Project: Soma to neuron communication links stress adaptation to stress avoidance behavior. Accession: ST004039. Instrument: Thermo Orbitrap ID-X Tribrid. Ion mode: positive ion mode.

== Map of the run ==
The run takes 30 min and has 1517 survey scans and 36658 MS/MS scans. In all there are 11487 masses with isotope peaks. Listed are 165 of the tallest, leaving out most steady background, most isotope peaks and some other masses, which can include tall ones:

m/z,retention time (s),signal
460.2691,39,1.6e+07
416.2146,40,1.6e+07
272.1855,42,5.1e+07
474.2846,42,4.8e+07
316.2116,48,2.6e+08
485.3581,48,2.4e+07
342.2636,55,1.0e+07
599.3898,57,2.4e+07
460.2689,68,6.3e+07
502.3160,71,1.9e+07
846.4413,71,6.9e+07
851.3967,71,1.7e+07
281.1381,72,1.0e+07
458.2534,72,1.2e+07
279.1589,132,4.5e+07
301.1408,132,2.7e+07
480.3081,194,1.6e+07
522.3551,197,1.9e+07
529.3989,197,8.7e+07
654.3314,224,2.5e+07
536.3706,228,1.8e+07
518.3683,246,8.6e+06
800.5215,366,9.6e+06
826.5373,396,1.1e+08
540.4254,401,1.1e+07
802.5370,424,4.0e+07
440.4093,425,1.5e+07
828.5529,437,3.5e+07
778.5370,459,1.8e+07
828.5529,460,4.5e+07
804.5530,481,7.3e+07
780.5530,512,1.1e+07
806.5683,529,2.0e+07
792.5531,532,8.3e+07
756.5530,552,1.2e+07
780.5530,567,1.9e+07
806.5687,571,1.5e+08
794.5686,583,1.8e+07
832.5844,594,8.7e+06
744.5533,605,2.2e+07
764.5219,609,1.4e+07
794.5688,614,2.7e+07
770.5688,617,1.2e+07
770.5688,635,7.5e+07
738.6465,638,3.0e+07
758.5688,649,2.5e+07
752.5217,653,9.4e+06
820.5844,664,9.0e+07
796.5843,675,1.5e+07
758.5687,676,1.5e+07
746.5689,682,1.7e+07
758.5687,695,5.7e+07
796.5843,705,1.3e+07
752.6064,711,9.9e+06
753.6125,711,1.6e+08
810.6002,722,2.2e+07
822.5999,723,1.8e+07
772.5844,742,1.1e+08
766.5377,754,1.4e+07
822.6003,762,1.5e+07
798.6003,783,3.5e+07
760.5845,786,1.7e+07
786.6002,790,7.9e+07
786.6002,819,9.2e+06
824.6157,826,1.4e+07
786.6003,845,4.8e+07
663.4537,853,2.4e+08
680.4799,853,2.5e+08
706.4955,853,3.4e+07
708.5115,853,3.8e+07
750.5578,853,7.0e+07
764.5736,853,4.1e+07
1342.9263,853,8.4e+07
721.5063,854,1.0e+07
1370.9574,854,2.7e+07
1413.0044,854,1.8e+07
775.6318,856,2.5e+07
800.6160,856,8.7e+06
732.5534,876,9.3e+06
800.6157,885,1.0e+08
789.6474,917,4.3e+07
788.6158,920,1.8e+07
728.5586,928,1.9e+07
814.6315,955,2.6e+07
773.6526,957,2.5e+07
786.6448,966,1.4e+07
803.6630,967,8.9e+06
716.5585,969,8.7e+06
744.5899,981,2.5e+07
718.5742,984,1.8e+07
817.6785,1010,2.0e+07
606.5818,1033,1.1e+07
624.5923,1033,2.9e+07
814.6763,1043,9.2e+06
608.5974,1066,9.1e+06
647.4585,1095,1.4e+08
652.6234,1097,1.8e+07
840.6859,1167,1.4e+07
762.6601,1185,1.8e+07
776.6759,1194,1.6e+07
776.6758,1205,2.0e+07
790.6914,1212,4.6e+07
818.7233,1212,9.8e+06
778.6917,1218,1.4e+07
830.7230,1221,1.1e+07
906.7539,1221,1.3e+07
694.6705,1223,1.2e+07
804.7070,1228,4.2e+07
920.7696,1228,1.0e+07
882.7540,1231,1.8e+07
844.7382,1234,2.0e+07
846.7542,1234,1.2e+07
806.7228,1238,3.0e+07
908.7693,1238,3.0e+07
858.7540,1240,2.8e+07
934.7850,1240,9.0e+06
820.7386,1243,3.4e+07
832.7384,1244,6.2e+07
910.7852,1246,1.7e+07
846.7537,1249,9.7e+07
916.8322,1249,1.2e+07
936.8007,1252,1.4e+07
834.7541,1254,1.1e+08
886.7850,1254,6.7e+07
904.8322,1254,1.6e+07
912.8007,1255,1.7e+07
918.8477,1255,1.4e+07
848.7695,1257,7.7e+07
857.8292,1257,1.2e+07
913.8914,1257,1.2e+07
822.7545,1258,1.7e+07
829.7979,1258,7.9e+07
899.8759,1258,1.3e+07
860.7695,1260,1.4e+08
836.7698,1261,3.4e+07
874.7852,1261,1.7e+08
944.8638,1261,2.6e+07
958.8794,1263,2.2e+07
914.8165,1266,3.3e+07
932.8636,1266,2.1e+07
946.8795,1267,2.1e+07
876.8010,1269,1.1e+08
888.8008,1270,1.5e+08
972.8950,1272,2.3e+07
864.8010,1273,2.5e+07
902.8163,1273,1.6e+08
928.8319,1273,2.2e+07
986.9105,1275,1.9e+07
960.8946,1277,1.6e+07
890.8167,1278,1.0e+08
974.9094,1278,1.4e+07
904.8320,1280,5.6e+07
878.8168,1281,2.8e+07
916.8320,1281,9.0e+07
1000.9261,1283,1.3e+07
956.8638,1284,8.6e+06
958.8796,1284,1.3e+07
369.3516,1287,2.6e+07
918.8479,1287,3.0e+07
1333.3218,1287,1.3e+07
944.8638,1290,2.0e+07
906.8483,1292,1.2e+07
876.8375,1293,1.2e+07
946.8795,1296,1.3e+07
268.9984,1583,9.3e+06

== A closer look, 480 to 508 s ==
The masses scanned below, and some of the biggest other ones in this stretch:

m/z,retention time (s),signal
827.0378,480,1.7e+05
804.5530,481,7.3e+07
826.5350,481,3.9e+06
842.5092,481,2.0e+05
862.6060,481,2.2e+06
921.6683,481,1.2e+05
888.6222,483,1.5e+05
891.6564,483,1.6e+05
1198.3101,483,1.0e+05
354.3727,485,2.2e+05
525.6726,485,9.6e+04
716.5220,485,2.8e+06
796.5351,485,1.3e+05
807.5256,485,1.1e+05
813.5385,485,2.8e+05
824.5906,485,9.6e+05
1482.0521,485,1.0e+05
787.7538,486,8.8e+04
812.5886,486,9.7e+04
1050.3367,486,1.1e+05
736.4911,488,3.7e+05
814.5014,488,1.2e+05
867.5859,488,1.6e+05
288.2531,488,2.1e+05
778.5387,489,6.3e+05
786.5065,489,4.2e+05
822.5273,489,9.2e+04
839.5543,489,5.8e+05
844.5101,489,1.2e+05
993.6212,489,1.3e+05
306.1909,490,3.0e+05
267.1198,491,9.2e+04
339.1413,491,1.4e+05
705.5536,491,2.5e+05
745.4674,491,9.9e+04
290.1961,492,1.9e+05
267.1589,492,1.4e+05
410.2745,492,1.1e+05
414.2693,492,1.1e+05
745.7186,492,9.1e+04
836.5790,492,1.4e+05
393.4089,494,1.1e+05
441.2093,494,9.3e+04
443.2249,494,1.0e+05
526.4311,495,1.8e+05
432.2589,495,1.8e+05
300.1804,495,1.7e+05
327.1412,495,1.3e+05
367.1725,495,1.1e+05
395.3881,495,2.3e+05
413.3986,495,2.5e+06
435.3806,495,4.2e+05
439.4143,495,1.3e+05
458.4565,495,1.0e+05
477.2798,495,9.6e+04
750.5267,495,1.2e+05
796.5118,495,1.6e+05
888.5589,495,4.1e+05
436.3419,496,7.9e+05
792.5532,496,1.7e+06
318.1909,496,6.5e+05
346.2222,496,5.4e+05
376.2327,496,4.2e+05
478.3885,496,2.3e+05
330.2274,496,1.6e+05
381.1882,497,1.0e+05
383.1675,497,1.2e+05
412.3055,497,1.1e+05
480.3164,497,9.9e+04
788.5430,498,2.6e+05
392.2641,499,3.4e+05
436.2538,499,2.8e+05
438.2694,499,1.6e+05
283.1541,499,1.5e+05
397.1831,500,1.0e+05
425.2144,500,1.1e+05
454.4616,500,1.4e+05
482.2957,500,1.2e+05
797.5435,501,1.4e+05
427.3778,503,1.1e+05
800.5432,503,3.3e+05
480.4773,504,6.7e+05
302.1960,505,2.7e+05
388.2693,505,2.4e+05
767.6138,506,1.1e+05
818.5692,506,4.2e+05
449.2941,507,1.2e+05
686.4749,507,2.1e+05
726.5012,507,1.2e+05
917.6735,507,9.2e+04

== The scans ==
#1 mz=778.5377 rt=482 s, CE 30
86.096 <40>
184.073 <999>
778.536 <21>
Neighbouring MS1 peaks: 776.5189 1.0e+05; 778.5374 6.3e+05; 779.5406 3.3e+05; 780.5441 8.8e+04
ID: C44H77NO8P+; most likely C44H76NO8P as [M+H]+. No structure assigned.
Fragment ions: 86.096 C5H12N+; 184.073 C5H15NO4P+; 778.536 C44H77NO8P+ (precursor)

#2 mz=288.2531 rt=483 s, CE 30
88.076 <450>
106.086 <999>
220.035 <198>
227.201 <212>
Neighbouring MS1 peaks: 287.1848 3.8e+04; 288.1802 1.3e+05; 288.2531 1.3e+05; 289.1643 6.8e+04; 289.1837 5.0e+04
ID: [M+H]+ of C16H33NO3: Lauryl diethanolamide, CCCCCCCCCCCC(=O)N(CCO)CCO, or an isomer much like it. Likely class: Fatty Acyls.
Chance of each structure for C16H33NO3 [M+H]+: Lauryl diethanolamide, CCCCCCCCCCCC(=O)N(CCO)CCO, p=0.16; other, p=0.84
Fragment ions: 88.076 C4H10NO+; 106.086 C4H12NO2+; 227.201 C14H27O2+

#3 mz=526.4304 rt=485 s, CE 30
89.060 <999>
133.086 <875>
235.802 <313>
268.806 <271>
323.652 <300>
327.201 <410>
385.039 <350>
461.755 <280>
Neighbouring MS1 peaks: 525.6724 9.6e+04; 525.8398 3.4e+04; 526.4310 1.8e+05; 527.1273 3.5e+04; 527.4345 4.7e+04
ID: Tentative composition C27H60NO8+. This scan alone may not settle the call. The spectrum may be mixed.
Fragment ions: 327.201 C14H31O8+

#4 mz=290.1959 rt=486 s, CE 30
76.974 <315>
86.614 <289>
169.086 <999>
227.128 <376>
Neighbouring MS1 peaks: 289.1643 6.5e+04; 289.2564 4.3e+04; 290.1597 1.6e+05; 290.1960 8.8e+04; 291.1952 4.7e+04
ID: Tentative composition C14H28NO5+. This scan alone may not settle the call. Some main peaks are unassigned, so the spectrum may be mixed. The spectrum may be mixed.

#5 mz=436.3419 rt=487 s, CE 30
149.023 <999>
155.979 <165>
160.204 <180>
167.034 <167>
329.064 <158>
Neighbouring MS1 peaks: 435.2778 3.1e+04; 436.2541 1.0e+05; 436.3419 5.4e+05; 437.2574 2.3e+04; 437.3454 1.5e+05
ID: The ion is C26H46NO4+.
Chance of each structure for C26H42O4 [M+NH4]+: Dinonyl phthalate, CCCCCCCCCOC(=O)c1ccccc1C(=O)OCCCCCCCCC, p=0.09; 2-octadecoxycarbonylbenzoic acid, CCCCCCCCCCCCCCCCCCOC(=O)c1ccccc1C(=O)O, p=0.05; bis(2-ethylheptyl) benzene-1,2-dicarboxylate, CCCCCC(CC)COC(=O)c1ccccc1C(=O)OCC(CC)CCCCC, p=0.04; Octyl decyl phthalate, CCCCCCCCCCOC(=O)c1ccccc1C(=O)OCCCCCCCC, p=0.03; other, p=0.79
Fragment ions: 149.023 C8H5O3+; 167.034 C8H7O4+

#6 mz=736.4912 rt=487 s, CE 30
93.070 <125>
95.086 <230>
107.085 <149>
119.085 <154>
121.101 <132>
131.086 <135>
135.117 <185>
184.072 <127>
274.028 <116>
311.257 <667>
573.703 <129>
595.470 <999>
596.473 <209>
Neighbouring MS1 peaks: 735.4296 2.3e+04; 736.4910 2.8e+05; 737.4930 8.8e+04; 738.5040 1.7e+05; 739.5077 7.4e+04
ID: The ion is C41H71NO8P+. Likely class: Glycerophospholipids.
Fragment ions: 93.070 C7H9+; 95.086 C7H11+; 107.085 C8H11+; 119.085 C9H11+; 121.101 C9H13+; 131.086 C10H11+; 135.117 C10H15+; 311.257 C19H35O3+

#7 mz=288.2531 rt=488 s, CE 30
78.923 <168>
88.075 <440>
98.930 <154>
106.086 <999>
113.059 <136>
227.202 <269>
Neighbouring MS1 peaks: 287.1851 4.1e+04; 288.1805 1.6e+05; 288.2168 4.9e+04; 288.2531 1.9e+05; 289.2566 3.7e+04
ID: [M+H]+ of C16H33NO3: Lauryl diethanolamide, CCCCCCCCCCCC(=O)N(CCO)CCO, or an isomer much like it. Likely class: Fatty Acyls.
Chance of each structure for C16H33NO3 [M+H]+: Lauryl diethanolamide, CCCCCCCCCCCC(=O)N(CCO)CCO, p=0.16; other, p=0.84
Fragment ions: 88.075 C4H10NO+; 106.086 C4H12NO2+; 113.059 C6H9O2+

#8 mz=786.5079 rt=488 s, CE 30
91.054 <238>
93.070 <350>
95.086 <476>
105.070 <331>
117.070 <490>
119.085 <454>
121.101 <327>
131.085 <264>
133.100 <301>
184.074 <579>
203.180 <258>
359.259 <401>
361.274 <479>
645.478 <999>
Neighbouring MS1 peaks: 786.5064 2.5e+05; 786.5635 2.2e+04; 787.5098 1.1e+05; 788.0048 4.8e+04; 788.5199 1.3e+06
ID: The ion is C45H73NO8P+.
Fragment ions: 91.054 C7H7+; 93.070 C7H9+; 95.086 C7H11+; 105.070 C8H9+; 117.070 C9H9+; 119.085 C9H11+; 121.101 C9H13+; 131.085 C10H11+; 133.100 C10H13+; 184.074 C5H15NO4P+; 203.180 C15H23+; 361.274 C23H37O3+

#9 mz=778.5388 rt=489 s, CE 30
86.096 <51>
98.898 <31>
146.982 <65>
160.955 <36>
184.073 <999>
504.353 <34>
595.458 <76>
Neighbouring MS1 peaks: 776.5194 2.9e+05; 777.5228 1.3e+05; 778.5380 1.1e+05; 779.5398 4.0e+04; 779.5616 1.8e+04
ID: Lipid PC 36:6 (C44H76NO8P, [M+H]+); chains and positions are not fixed.
Fragment ions: 86.096 C5H12N+; 184.073 C5H15NO4P+

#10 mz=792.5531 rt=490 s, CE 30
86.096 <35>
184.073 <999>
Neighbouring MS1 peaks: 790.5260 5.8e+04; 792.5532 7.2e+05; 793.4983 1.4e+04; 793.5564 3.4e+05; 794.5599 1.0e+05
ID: Tentative composition C45H79NO8P+.
Fragment ions: 184.073 C5H15NO4P+

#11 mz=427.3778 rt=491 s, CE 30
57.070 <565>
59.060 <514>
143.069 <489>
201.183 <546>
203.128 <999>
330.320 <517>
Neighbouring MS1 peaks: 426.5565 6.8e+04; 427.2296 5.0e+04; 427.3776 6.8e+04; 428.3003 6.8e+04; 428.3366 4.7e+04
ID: Tentative composition C26H51O4+. The spectrum may be mixed.
Chance of each structure for C26H50O4 [M+H]+: Dioctyl sebacate, CCCCCCCCOC(=O)CCCCCCCCC(=O)OCCCCCCCC, p=0.25; other, p=0.75
Fragment ions: 57.070 C4H9+; 143.069 C7H11O3+; 203.128 C10H19O4+

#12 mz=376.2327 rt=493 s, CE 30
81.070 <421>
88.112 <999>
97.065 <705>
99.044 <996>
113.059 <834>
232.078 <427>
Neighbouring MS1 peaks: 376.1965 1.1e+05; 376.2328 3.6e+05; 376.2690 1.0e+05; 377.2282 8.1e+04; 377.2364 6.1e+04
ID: Tentative composition C18H34NO7+.
Fragment ions: 81.070 C6H9+; 88.112 C5H14N+; 97.065 C6H9O+; 99.044 C5H7O2+; 113.059 C6H9O2+

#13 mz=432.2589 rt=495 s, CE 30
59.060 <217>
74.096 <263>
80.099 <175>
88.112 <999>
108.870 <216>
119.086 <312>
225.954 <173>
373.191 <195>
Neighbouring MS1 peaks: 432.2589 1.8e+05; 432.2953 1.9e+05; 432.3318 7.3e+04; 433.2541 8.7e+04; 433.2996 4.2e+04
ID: Fragments with one fitting formula: 88.112 C5H14N+, 74.096 C4H12N+, 59.060 C2H7N2+. The spectrum may be mixed.

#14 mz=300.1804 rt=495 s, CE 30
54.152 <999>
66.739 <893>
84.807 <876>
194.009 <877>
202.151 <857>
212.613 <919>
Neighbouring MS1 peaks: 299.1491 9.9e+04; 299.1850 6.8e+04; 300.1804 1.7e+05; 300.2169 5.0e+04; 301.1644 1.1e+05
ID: Tentative composition C15H26NO5+. This ion alone may not settle the call. Some main peaks are unassigned, so the spectrum may be mixed.

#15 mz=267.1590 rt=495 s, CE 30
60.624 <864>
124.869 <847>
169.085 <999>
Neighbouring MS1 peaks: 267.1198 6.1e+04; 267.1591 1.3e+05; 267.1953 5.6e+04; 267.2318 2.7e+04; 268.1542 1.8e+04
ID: The ion is C15H23O4+. This scan alone may not settle the call. The spectrum may be mixed.

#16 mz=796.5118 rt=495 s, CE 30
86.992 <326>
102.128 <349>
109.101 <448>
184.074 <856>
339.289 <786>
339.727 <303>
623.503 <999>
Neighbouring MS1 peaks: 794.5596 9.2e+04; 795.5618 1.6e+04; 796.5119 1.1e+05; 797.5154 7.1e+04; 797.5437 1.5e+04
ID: Tentative composition C43H75NO10P+. Likely class: Glycerophospholipids.
Fragment ions: 102.128 C6H16N+; 109.101 C8H13+; 184.074 C5H15NO4P+; 339.289 C21H39O3+; 623.503 C41H67O4+

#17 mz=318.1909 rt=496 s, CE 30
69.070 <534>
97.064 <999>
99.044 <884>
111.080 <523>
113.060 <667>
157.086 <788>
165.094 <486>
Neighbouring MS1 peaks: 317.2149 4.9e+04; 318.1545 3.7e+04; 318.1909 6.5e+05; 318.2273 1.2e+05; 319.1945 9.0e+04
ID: Tentative composition C15H28NO6+. This scan alone may not settle the call.
Fragment ions: 69.070 C5H9+; 97.064 C6H9O+; 99.044 C5H7O2+; 111.080 C7H11O+; 113.060 C6H9O2+; 157.086 C8H13O3+

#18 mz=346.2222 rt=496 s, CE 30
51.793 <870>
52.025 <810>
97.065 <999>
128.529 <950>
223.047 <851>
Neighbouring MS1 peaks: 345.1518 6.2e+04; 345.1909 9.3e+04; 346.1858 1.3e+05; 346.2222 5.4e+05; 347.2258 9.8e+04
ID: Tentative composition C17H32NO6+. Some main peaks are unassigned, so the spectrum may be mixed.

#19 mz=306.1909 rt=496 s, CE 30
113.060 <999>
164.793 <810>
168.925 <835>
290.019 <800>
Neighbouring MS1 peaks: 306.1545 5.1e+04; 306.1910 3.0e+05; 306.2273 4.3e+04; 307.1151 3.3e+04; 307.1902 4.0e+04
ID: Tentative composition C14H28NO6+. This scan alone may not settle the call. Some main peaks are unassigned, so the spectrum may be mixed.

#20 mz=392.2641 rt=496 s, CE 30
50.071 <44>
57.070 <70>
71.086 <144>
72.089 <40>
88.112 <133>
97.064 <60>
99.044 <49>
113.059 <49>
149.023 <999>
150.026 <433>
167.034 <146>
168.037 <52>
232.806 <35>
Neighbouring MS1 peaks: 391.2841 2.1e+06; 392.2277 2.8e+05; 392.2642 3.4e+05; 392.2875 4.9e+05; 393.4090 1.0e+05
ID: Tentative composition C19H38NO7+. This ion alone may not settle the call. The spectrum may be mixed.
Fragment ions: 57.070 C4H9+; 71.086 C5H11+; 88.112 C5H14N+; 97.064 C6H9O+; 99.044 C5H7O2+; 113.059 C6H9O2+; 149.023 C8H5O3+; 167.034 C8H7O4+

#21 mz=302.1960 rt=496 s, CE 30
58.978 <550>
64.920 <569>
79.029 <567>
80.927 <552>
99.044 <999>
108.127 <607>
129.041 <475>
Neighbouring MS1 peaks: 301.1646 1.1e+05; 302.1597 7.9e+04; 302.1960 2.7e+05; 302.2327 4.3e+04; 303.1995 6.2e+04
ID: Tentative composition C15H28NO5+. This scan alone may not settle the call. Some main peaks are unassigned, so the spectrum may be mixed.

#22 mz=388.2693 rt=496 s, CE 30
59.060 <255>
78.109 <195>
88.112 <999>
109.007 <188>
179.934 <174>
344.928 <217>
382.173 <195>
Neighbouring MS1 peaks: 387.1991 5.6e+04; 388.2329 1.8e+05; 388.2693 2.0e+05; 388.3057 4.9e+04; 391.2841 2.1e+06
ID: Tentative composition C20H38NO6+. Some main peaks are unassigned, so the spectrum may be mixed. The spectrum may be mixed.

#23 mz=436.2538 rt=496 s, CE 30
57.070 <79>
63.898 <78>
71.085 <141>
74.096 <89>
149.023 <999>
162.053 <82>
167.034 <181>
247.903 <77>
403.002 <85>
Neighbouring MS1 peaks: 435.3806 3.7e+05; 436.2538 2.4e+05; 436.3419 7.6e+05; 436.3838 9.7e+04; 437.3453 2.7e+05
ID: Fragments with one fitting formula: 74.096 C4H12N+, 71.085 C5H11+, 57.070 C4H9+. The spectrum may be mixed.

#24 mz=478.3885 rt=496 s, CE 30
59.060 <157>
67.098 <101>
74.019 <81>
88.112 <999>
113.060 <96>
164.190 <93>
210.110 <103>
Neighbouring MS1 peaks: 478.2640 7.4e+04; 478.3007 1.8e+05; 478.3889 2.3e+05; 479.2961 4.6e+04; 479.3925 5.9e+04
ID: Tentative composition C29H52NO4+. This scan alone may not settle the call. The spectrum may be mixed.
Fragment ions: 88.112 C5H14N+; 113.060 C6H9O2+

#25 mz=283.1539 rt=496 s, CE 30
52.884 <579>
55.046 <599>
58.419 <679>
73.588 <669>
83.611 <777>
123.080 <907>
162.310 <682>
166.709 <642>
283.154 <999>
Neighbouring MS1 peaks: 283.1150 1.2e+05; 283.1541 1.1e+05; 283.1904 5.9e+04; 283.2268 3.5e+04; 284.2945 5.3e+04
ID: The ion is C15H23O5+. This scan alone may not settle the call. Some main peaks are unassigned, so the spectrum may be mixed. The spectrum may be mixed.

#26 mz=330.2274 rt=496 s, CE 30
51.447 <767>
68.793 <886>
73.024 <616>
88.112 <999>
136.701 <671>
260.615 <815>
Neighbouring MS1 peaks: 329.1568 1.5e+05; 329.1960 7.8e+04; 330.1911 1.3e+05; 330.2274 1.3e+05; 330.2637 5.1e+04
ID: The ion is C17H32NO5+. This scan alone may not settle the call. Some main peaks are unassigned, so the spectrum may be mixed. The spectrum may be mixed.

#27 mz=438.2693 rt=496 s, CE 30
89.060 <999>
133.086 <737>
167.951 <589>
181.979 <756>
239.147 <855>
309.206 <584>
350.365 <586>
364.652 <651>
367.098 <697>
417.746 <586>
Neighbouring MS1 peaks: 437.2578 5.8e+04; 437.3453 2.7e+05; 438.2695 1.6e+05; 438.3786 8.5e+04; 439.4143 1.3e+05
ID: Tentative composition C20H40NO9+. The call may need more than this one scan. Some main peaks are unassigned, so the spectrum may be mixed. The spectrum may be mixed.

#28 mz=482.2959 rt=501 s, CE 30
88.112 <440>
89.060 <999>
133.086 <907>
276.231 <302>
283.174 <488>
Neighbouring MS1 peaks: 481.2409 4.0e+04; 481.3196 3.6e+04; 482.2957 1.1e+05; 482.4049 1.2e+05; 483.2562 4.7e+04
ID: The ion is C22H44NO10+. This scan alone may not settle the call. The spectrum may be mixed.
Fragment ions: 88.112 C5H14N+; 89.060 C4H9O2+; 133.086 C6H13O3+; 283.174 C12H27O7+

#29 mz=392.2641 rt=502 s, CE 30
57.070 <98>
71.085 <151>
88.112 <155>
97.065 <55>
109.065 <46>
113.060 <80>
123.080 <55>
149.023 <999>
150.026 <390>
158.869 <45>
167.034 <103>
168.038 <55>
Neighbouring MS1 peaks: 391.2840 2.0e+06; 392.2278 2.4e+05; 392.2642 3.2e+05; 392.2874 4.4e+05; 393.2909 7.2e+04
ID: Tentative composition C19H38NO7+. This ion alone may not settle the call. The spectrum may be mixed.
Fragment ions: 57.070 C4H9+; 71.085 C5H11+; 88.112 C5H14N+; 97.065 C6H9O+; 109.065 C7H9O+; 113.060 C6H9O2+; 123.080 C8H11O+; 149.023 C8H5O3+; 167.034 C8H7O4+

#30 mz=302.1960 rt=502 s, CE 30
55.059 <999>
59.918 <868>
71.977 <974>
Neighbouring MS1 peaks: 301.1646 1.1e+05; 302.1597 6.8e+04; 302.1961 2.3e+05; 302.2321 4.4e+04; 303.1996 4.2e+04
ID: Tentative composition C15H28NO5+. This scan alone may not settle the call. Some main peaks are unassigned, so the spectrum may be mixed.

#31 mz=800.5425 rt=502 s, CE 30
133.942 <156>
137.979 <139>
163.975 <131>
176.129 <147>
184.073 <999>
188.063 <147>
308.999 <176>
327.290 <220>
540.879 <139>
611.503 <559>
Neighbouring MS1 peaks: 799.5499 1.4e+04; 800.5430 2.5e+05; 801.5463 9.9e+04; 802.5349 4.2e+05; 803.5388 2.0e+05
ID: Tentative composition C43H79NO10P+.
Fragment ions: 163.975 C3H3NO5P+; 184.073 C5H15NO4P+; 308.999 C9H10O10P+; 327.290 C20H39O3+; 611.503 C40H67O4+

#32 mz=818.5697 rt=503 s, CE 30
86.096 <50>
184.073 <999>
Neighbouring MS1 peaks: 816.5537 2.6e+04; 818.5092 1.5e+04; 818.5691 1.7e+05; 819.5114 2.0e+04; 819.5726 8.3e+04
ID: The ion is C47H81NO8P+. Likely class: Glycerophospholipids.
Fragment ions: 86.096 C5H12N+; 184.073 C5H15NO4P+

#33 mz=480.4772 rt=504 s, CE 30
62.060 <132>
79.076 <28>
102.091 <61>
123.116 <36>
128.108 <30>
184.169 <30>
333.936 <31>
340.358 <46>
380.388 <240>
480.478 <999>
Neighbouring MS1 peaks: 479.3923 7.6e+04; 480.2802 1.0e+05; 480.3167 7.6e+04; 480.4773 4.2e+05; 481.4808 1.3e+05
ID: Tentative composition C31H62NO2+.
Fragment ions: 62.060 C2H8NO+; 102.091 C5H12NO+; 123.116 C9H15+; 184.169 C11H22NO+; 340.358 C22H46NO+; 380.388 C25H50NO+; 480.478 C31H62NO2+ (precursor)

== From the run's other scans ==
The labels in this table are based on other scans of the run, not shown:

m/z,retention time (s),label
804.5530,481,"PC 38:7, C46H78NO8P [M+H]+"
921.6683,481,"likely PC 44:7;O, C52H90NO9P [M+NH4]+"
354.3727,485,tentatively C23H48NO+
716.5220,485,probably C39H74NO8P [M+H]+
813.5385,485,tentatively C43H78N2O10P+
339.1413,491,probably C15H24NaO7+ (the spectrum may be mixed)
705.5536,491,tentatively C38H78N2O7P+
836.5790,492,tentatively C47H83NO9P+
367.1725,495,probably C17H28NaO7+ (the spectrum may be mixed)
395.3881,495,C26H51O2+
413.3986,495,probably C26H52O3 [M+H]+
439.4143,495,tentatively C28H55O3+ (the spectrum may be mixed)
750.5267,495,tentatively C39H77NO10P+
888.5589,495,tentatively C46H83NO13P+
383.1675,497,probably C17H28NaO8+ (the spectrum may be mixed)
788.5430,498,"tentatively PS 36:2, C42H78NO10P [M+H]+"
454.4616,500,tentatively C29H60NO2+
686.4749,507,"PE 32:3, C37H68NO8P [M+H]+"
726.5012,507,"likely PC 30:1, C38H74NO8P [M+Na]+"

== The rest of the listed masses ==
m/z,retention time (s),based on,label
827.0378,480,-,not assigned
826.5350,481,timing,probably [M+Na]+ of the molecule that gives 804.5530 (PC 38:7)
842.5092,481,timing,probably [M+K]+ of the molecule that gives 804.5530 (PC 38:7)
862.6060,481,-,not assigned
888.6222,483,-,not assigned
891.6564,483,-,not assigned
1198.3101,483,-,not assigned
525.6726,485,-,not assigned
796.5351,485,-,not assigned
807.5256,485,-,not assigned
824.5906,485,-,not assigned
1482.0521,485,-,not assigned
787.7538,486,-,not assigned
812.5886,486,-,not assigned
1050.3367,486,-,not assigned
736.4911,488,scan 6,C41H71NO8P+
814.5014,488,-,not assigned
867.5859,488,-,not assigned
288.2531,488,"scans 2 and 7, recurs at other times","Lauryl diethanolamide or an isomer, C16H33NO3 [M+H]+, usually a lab contaminant (perhaps background, or a peak's tail)"
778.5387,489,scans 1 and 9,"PC 36:6, C44H76NO8P [M+H]+"
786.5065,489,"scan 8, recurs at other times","C45H73NO8P+ (perhaps background, or a peak's tail)"
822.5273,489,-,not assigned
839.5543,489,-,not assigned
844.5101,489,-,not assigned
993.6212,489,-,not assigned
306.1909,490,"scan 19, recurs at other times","tentatively C14H28NO6+ (the spectrum may be mixed) (perhaps background, or a peak's tail)"
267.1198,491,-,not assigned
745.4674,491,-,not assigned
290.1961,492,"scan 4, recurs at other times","tentatively C14H28NO5+ (the spectrum may be mixed) (perhaps background, or a peak's tail)"
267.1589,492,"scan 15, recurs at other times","probably C15H23O4+ (the spectrum may be mixed) (perhaps background, or a peak's tail)"
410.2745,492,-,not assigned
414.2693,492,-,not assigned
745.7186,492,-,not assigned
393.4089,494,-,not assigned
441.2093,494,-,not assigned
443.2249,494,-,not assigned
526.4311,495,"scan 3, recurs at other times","tentatively C27H60NO8+ (the spectrum may be mixed) (perhaps background, or a peak's tail)"
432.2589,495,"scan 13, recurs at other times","not assigned (perhaps background, or a peak's tail)"
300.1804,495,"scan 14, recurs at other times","tentatively C15H26NO5+ (the spectrum may be mixed) (perhaps background, or a peak's tail)"
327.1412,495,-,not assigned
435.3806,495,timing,probably [M+Na]+ of the molecule that gives 413.3986 (C26H52O3)
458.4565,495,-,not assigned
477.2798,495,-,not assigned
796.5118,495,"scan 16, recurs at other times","tentatively C43H75NO10P+ (perhaps background, or a peak's tail)"
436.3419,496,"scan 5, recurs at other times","C26H46NO4+ (perhaps background, or a peak's tail)"
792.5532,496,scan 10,tentatively C45H79NO8P+
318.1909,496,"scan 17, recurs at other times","tentatively C15H28NO6+ (perhaps background, or a peak's tail)"
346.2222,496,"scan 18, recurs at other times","tentatively C17H32NO6+ (the spectrum may be mixed) (perhaps background, or a peak's tail)"
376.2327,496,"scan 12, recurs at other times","tentatively C18H34NO7+ (perhaps background, or a peak's tail)"
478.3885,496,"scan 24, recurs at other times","tentatively C29H52NO4+ (the spectrum may be mixed) (perhaps background, or a peak's tail)"
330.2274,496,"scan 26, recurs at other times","probably C17H32NO5+ (the spectrum may be mixed) (perhaps background, or a peak's tail)"
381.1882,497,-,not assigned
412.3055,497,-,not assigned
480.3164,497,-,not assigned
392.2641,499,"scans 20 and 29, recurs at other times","tentatively C19H38NO7+ (the spectrum may be mixed) (perhaps background, or a peak's tail)"
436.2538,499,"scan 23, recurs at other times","not assigned (perhaps background, or a peak's tail)"
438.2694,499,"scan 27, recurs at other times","tentatively C20H40NO9+ (the spectrum may be mixed) (perhaps background, or a peak's tail)"
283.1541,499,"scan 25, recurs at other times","probably C15H23O5+ (the spectrum may be mixed) (perhaps background, or a peak's tail)"
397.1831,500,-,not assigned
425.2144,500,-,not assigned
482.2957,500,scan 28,probably C22H44NO10+ (the spectrum may be mixed)
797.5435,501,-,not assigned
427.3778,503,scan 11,tentatively C26H51O4+ (the spectrum may be mixed)
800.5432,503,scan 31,tentatively C43H79NO10P+
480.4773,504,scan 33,tentatively C31H62NO2+
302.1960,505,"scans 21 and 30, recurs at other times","tentatively C15H28NO5+ (the spectrum may be mixed) (perhaps background, or a peak's tail)"
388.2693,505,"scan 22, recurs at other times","tentatively C20H38NO6+ (the spectrum may be mixed) (perhaps background, or a peak's tail)"
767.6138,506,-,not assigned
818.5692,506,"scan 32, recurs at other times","C47H81NO8P+ (perhaps background, or a peak's tail)"
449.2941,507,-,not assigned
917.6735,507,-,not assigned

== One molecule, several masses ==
- At 481 s, 3 masses probably come from one molecule, PC 38:7 (C46H78NO8P): 804.5530 [M+H]+, 826.5350 [M+Na]+ and 842.5092 [M+K]+.
- At 495 s, 2 masses probably come from one molecule, C26H52O3: 413.3986 [M+H]+ and 435.3806 [M+Na]+.